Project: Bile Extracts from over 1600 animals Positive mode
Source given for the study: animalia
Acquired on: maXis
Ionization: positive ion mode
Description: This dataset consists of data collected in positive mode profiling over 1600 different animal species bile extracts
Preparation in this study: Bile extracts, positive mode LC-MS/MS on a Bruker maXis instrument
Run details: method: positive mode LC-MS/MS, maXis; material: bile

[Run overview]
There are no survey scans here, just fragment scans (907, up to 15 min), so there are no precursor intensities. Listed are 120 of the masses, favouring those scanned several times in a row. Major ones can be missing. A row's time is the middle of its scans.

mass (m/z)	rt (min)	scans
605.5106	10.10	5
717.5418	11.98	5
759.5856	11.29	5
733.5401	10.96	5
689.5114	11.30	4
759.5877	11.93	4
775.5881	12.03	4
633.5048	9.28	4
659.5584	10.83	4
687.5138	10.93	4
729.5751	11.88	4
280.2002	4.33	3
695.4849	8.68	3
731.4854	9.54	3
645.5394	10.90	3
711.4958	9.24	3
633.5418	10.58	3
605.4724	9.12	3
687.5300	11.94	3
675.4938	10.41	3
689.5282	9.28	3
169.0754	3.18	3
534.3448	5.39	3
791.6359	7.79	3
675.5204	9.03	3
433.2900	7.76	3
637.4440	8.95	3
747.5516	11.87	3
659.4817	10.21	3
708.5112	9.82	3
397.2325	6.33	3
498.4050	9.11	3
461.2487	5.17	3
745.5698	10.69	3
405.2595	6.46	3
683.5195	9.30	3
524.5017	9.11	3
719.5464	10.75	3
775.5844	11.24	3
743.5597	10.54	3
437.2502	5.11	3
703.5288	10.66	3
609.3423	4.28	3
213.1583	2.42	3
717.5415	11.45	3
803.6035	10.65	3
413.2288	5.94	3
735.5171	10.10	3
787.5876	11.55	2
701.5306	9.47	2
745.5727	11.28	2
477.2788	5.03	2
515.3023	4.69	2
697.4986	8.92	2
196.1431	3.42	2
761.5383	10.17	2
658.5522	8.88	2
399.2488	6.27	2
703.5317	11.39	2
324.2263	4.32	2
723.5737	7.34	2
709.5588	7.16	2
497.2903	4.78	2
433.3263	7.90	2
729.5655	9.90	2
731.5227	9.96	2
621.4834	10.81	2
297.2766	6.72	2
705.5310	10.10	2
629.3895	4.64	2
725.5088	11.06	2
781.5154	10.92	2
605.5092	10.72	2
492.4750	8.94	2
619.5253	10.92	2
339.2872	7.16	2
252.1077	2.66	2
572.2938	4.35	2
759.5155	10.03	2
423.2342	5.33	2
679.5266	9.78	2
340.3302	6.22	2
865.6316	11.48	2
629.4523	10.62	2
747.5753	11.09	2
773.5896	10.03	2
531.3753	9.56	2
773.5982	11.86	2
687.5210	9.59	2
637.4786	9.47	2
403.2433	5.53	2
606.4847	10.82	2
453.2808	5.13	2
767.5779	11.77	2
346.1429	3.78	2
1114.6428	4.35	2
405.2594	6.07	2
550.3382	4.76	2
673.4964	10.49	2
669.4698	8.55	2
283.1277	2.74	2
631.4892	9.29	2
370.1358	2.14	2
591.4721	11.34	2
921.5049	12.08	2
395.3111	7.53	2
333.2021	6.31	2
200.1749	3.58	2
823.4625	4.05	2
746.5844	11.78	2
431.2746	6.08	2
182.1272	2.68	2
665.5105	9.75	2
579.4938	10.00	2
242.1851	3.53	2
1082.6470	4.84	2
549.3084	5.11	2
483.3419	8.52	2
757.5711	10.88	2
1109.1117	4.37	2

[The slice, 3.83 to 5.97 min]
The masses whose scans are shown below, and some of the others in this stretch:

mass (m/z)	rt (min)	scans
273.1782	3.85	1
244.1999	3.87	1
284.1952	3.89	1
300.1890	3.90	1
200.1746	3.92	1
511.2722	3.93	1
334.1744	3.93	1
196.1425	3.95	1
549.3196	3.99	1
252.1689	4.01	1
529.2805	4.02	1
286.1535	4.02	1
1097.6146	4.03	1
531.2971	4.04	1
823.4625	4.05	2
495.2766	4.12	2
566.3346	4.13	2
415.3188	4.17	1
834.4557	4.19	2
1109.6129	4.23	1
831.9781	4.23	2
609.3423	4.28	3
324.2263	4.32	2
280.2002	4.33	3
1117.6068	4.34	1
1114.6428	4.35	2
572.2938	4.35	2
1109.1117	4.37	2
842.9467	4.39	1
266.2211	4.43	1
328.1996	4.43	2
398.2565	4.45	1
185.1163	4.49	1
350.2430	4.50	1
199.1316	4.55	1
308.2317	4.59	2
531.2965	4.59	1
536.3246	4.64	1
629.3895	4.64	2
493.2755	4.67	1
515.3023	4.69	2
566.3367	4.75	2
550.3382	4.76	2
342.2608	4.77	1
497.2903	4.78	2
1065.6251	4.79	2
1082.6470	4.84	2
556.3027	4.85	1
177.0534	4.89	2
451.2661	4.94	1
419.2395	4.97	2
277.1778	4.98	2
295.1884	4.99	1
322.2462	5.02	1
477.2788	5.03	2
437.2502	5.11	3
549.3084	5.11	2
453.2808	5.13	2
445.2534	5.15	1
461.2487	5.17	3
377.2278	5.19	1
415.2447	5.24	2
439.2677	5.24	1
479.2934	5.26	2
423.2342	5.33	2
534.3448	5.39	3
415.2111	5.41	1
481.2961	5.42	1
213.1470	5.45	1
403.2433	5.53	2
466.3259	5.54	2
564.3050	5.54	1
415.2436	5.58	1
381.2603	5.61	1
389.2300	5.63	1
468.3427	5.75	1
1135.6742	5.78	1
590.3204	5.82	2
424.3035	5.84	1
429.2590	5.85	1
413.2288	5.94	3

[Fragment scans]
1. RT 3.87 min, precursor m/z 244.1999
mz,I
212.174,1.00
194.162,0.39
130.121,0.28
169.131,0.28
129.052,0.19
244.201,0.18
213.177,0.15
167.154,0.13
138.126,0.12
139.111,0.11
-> Precursor loses CH4O to 212.174.

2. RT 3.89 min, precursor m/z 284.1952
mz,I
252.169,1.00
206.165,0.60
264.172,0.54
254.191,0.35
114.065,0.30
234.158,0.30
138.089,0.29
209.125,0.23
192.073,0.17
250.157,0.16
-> Precursor loses CH4O to 252.169. Tentative formulas, best first: C14H26N3O3+, score 0.14.

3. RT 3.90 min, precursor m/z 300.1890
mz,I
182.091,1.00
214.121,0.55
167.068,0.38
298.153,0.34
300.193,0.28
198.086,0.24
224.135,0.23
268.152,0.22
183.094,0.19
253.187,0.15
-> Tentative composition C14H26N3O4+. This ion alone may not settle the call. Confidence 0.51.
Peaks: 300.193: C14H26N3O4+ (precursor); 198.086: C8H12N3O3+ (loss of C6H14O); 182.091: C8H12N3O2+ (loss of C6H14O2)

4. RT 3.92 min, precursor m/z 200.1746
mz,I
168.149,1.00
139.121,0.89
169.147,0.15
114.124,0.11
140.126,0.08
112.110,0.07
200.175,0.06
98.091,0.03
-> Likely formula C10H21N3O ([M+H]+, ion C10H22N3O+). Confidence 0.87.
Peaks: 200.175: C10H22N3O+ (precursor); 168.149: C9H18N3+ (loss of CH4O); 139.121: C8H15N2+ (loss of C2H7NO)

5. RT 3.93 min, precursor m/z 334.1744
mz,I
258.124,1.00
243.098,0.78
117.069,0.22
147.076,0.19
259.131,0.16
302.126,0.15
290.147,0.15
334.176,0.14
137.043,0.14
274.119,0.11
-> Tentative formulas, best first: C17H24N3O4+, score 0.33.

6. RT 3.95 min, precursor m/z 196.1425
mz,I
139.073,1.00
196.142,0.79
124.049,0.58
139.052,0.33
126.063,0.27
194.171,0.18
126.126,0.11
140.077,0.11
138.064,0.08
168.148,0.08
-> Likely formula C10H17N3O ([M+H]+, ion C10H18N3O+). This scan alone may not settle the call. Confidence 0.74.
Peaks: 196.142: C10H18N3O+ (precursor); 168.148: C9H18N3+ (loss of CO); 126.126: C8H16N+ (loss of C2H2N2O); 124.049: C5H6N3O+ (loss of C5H12)

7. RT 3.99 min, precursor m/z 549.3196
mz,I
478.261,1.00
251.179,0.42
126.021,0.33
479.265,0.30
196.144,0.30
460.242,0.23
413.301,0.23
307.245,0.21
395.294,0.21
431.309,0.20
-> Likely formula C26H45NO8S ([M+NH4]+, ion C26H49N2O8S+). Confidence 0.84. Class: Steroids and steroid derivatives. This scan alone may not settle the call.
Peaks: 478.261: C26H40NO5S+; 431.309: C22H43N2O6+ (loss of C4H6O2S); 413.301: C22H41N2O5+ (loss of C4H8O3S); 126.021: C2H8NO3S+
Candidates for C26H45NO8S [M+NH4]+, with the chance of each: 7% CC(CCC(=O)NCCS(=O)(=O)O)C1CCC2C3C(O)CC4C(O)C(O)CCC4(C)C3CC(O)C12C; 5% CC(CCC(=O)NCCS(=O)(=O)O)C1CCC2(O)C3C(O)CC4CC(O)CC(O)C4(C)C3CCC12C; 3% CC(CCC(=O)NCCS(=O)(=O)O)C1CCC2C3C(O)CC4CC(O)CC(O)C4(C)C3CC(O)C12C (in silico); 85% none of these

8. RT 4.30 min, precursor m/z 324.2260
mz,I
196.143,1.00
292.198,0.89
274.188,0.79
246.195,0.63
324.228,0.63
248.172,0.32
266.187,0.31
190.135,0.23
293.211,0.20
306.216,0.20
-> Precursor loses H2O to 306.216, CH4O to 292.198.

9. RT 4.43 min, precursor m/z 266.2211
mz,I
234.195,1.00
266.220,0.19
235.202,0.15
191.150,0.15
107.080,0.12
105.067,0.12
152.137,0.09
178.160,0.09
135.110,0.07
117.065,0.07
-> Precursor loses CH4O to 234.195.

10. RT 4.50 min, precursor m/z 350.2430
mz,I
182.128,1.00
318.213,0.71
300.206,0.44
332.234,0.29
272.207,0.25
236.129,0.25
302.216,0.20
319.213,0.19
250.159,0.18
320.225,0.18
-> Precursor loses H2O to 332.234.

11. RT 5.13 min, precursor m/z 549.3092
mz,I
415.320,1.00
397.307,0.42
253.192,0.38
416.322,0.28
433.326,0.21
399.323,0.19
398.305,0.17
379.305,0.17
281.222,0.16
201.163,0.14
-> Ion formula C27H49O9S+; adduct and structure open. This scan alone may not settle the call.

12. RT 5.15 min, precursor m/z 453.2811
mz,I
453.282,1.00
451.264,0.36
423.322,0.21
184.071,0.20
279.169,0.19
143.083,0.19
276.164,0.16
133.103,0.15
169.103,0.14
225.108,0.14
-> Unassigned.

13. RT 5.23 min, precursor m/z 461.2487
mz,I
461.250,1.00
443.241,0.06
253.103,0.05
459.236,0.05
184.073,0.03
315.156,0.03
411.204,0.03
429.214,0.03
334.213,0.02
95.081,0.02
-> Precursor loses H2O to 443.241.

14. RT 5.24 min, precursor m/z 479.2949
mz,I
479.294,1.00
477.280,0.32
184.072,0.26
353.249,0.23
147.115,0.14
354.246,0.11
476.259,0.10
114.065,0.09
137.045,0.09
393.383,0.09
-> Unknown.

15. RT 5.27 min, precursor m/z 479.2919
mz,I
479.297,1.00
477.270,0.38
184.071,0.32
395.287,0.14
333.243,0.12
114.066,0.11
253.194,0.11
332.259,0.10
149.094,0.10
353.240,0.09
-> Not annotated.

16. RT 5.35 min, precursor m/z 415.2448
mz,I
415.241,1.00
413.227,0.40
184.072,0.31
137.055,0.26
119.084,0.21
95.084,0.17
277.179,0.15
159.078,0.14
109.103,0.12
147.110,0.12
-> No annotation.

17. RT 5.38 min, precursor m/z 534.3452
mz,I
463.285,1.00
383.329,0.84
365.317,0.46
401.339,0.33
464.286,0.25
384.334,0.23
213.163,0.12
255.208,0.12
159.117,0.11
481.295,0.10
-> Tentative composition C27H52NO7S+.

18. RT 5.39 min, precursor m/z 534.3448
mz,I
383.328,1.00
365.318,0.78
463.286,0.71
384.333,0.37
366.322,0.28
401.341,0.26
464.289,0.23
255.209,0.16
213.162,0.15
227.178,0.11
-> Tentative composition C27H52NO7S+.

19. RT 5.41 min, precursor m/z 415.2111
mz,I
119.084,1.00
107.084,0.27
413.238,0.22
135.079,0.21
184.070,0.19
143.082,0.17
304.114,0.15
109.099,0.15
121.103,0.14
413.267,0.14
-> Unknown.

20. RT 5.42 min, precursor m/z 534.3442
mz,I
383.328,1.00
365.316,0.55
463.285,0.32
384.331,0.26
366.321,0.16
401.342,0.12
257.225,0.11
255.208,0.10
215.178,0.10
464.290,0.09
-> Tentative composition C27H52NO7S+.

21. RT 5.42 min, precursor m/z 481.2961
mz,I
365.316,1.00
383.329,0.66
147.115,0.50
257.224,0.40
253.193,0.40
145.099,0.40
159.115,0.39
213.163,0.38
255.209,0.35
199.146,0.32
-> Likely formula C27H48O7S ([M+H-2H2O]+, ion C27H45O5S+). Confidence 0.82.
Peaks: 383.329: C27H43O+ (loss of H2O4S); 257.224: C19H29+; 255.209: C19H27+; 253.193: C19H25+; 213.163: C16H21+; 199.146: C15H19+; 159.115: C12H15+; 147.115: C11H15+

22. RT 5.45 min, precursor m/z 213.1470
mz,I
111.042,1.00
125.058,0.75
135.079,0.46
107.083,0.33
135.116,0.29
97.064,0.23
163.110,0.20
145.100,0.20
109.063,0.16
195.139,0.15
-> Likely formula C12H20O3 ([M+H]+, ion C12H21O3+). Confidence 0.93.
Peaks: 195.139: C12H19O2+ (loss of H2O); 163.110: C11H15O+; 145.100: C11H13+; 135.116: C10H15+ (loss of C2H6O3); 135.079: C9H11O+; 125.058: C7H9O2+ (loss of C5H12O); 97.064: C6H9O+ (loss of C6H12O2)

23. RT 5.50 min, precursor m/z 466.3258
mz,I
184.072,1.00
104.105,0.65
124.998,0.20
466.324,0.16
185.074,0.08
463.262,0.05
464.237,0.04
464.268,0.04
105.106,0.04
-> Likely formula C23H48NO6P ([M+H]+, ion C23H49NO6P+). Confidence 0.86. Class: Glycerophospholipids. This scan alone may not settle the call.
Peaks: 466.324: C23H49NO6P+ (precursor); 184.072: C5H15NO4P+

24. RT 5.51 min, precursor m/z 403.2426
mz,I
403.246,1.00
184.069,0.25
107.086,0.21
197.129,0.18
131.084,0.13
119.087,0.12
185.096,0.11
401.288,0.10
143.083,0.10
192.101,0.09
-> Low-mass fragments fit 107.086 C8H11+.

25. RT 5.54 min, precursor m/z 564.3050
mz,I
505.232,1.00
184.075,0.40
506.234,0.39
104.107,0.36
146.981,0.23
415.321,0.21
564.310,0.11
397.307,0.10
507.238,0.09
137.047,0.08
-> Likely the lipid LPC 20:5 (C28H48NO7P, [M+Na]+). Confidence 0.81.
Peaks: 564.310: C28H48NNaO7P+ (precursor); 505.232: C25H39NaO7P+ (loss of C3H9N); 184.075: C12H10NO+; 146.981: C2H5NaO4P+; 104.107: C5H14NO+

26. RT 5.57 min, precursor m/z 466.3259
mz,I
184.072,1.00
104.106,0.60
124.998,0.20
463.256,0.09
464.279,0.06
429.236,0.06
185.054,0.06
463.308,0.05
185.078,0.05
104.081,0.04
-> Tentatively the lipid LPC O-15:1 (C23H48NO6P, [M+H]+). Confidence 0.78.
Peaks: 184.072: C5H15NO4P+; 124.998: C2H6O4P+; 104.106: C5H14NO+

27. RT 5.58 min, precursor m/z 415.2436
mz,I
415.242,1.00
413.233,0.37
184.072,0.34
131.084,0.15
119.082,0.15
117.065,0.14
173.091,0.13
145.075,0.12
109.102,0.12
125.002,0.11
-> Low-mass fragments fit 109.102 C8H13+.

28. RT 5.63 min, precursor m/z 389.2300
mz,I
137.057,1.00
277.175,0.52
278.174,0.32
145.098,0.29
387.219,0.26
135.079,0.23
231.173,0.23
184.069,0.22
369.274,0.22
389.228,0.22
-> Tentative composition C21H34NaO5+. This ion alone may not settle the call. Confidence 0.64.
Peaks: 389.228: C21H34NaO5+ (precursor); 277.175: C15H26NaO3+ (loss of C6H8O2); 137.057: C6H10NaO2+

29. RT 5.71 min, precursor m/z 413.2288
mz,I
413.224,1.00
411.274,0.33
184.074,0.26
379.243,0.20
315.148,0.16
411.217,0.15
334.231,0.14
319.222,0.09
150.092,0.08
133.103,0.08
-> Precursor loses H2S to 379.243.

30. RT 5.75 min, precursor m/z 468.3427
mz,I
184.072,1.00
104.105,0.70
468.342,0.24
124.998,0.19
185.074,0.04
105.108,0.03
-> Tentatively the lipid LPC O-15:0 (C23H50NO6P, [M+H]+). Confidence 0.61.
Peaks: 468.342: C23H51NO6P+ (precursor); 184.072: C5H15NO4P+; 124.998: C2H6O4P+

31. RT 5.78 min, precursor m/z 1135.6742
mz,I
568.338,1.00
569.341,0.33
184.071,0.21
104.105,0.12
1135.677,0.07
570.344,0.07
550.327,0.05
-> Ion formula C60H101N2O14P2+; adduct and structure open. Some main peaks are unassigned, so the spectrum may be mixed.

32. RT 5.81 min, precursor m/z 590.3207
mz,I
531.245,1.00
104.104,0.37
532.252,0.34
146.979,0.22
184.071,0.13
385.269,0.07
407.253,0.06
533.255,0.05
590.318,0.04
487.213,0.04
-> Tentatively the lipid LPC 22:6 (C30H50NO7P, [M+Na]+). Confidence 0.62.
Peaks: 590.318: C30H50NNaO7P+ (precursor); 531.245: C27H41NaO7P+ (loss of C3H9N)

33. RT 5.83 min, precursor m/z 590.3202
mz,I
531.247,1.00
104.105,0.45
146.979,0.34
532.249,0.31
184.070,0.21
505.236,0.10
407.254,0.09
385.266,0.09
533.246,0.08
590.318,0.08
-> Tentatively the lipid LPC 22:6 (C30H50NO7P, [M+Na]+). Confidence 0.60.
Peaks: 590.318: C30H50NNaO7P+ (precursor); 531.247: C27H41NaO7P+ (loss of C3H9N)

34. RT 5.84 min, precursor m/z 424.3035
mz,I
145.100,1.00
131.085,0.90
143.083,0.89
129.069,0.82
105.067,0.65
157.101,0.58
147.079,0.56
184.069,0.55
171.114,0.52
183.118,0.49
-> Tentative composition C24H42NO5+. Confidence 0.84.
Peaks: 183.118: C14H15+; 157.101: C12H13+; 145.100: C11H13+; 131.085: C10H11+; 129.069: C10H9+

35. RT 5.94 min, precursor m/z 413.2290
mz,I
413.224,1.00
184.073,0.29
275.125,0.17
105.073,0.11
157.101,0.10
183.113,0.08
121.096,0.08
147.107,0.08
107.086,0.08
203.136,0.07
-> Low-mass fragments fit 121.096 C4H13N2O2+, 107.086 C8H11+.

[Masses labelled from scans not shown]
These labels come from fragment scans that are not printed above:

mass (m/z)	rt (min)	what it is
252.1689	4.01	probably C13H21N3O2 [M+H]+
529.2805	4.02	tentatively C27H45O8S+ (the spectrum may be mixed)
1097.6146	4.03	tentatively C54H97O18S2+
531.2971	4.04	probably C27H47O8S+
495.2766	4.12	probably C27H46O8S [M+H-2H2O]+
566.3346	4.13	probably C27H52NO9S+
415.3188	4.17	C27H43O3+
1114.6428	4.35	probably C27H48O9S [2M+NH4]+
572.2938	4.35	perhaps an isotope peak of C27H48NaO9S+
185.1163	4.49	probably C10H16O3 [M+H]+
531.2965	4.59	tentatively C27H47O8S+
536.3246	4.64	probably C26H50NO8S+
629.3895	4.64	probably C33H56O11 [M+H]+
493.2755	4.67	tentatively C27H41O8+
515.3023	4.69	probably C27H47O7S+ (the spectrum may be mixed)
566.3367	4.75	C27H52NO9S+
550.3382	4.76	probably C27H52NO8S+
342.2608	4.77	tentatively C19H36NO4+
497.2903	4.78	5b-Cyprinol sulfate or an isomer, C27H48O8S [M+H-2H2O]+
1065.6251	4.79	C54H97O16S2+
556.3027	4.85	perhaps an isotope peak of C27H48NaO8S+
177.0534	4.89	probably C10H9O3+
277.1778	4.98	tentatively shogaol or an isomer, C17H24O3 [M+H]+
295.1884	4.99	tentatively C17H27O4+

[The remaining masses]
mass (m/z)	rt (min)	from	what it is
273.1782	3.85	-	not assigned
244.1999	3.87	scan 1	not assigned
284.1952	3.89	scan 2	not assigned
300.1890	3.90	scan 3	tentatively C14H26N3O4+
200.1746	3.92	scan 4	probably C10H21N3O [M+H]+
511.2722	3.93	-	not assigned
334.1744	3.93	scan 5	not assigned
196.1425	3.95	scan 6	probably C10H17N3O [M+H]+
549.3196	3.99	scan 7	probably C26H45NO8S [M+NH4]+
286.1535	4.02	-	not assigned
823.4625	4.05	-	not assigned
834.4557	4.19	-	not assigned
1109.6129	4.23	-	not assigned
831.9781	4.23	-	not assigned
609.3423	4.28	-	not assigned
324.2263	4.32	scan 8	not assigned
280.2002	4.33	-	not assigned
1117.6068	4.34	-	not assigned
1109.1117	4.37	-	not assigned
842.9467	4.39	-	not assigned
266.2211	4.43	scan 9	not assigned
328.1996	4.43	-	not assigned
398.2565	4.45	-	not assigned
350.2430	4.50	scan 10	not assigned
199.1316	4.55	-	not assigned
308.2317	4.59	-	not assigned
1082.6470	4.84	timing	probably [2M+NH4]+ of the molecule that gives 497.2903 (5b-Cyprinol sulfate or an isomer)
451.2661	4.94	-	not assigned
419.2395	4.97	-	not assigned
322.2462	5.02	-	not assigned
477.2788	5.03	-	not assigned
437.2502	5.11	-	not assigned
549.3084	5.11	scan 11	probably C27H49O9S+
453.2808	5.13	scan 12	not assigned
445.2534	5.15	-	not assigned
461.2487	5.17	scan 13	not assigned
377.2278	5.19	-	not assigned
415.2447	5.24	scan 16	not assigned
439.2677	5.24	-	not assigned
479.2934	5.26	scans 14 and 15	not assigned
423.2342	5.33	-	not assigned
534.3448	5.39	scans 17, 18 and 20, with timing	probably [M+NH4]+ of the molecule that gives 481.2961 (C27H48O7S)
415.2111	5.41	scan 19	not assigned
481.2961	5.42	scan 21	probably C27H48O7S [M+H-2H2O]+
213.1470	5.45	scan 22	probably C12H20O3 [M+H]+
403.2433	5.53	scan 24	not assigned
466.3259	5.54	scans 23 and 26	tentatively LPC O-15:1, C23H48NO6P [M+H]+
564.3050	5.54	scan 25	likely LPC 20:5, C28H48NO7P [M+Na]+
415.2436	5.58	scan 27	not assigned
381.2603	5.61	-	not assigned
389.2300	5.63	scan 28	tentatively C21H34NaO5+
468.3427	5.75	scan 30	tentatively LPC O-15:0, C23H50NO6P [M+H]+
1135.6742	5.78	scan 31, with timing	probably [2M+H]+ of the molecule that gives 590.3204 (tentatively LPC 22:6)
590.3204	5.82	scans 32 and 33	tentatively LPC 22:6, C30H50NO7P [M+Na]+
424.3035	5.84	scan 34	tentatively C24H42NO5+
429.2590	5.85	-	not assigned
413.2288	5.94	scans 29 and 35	not assigned

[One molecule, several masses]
- At 4.78 min, 2 masses probably come from one molecule, 5b-Cyprinol sulfate or an isomer (C27H48O8S): 497.2903 [M+H-2H2O]+ and 1082.6470 [2M+NH4]+.
- At 5.42 min, 2 masses probably come from one molecule, C27H48O7S: 481.2961 [M+H-2H2O]+ and 534.3448 [M+NH4]+.
- At 5.82 min, 2 masses probably come from one molecule, tentatively LPC 22:6 (C30H50NO7P): 590.3204 [M+Na]+ and 1135.6742 [2M+H]+.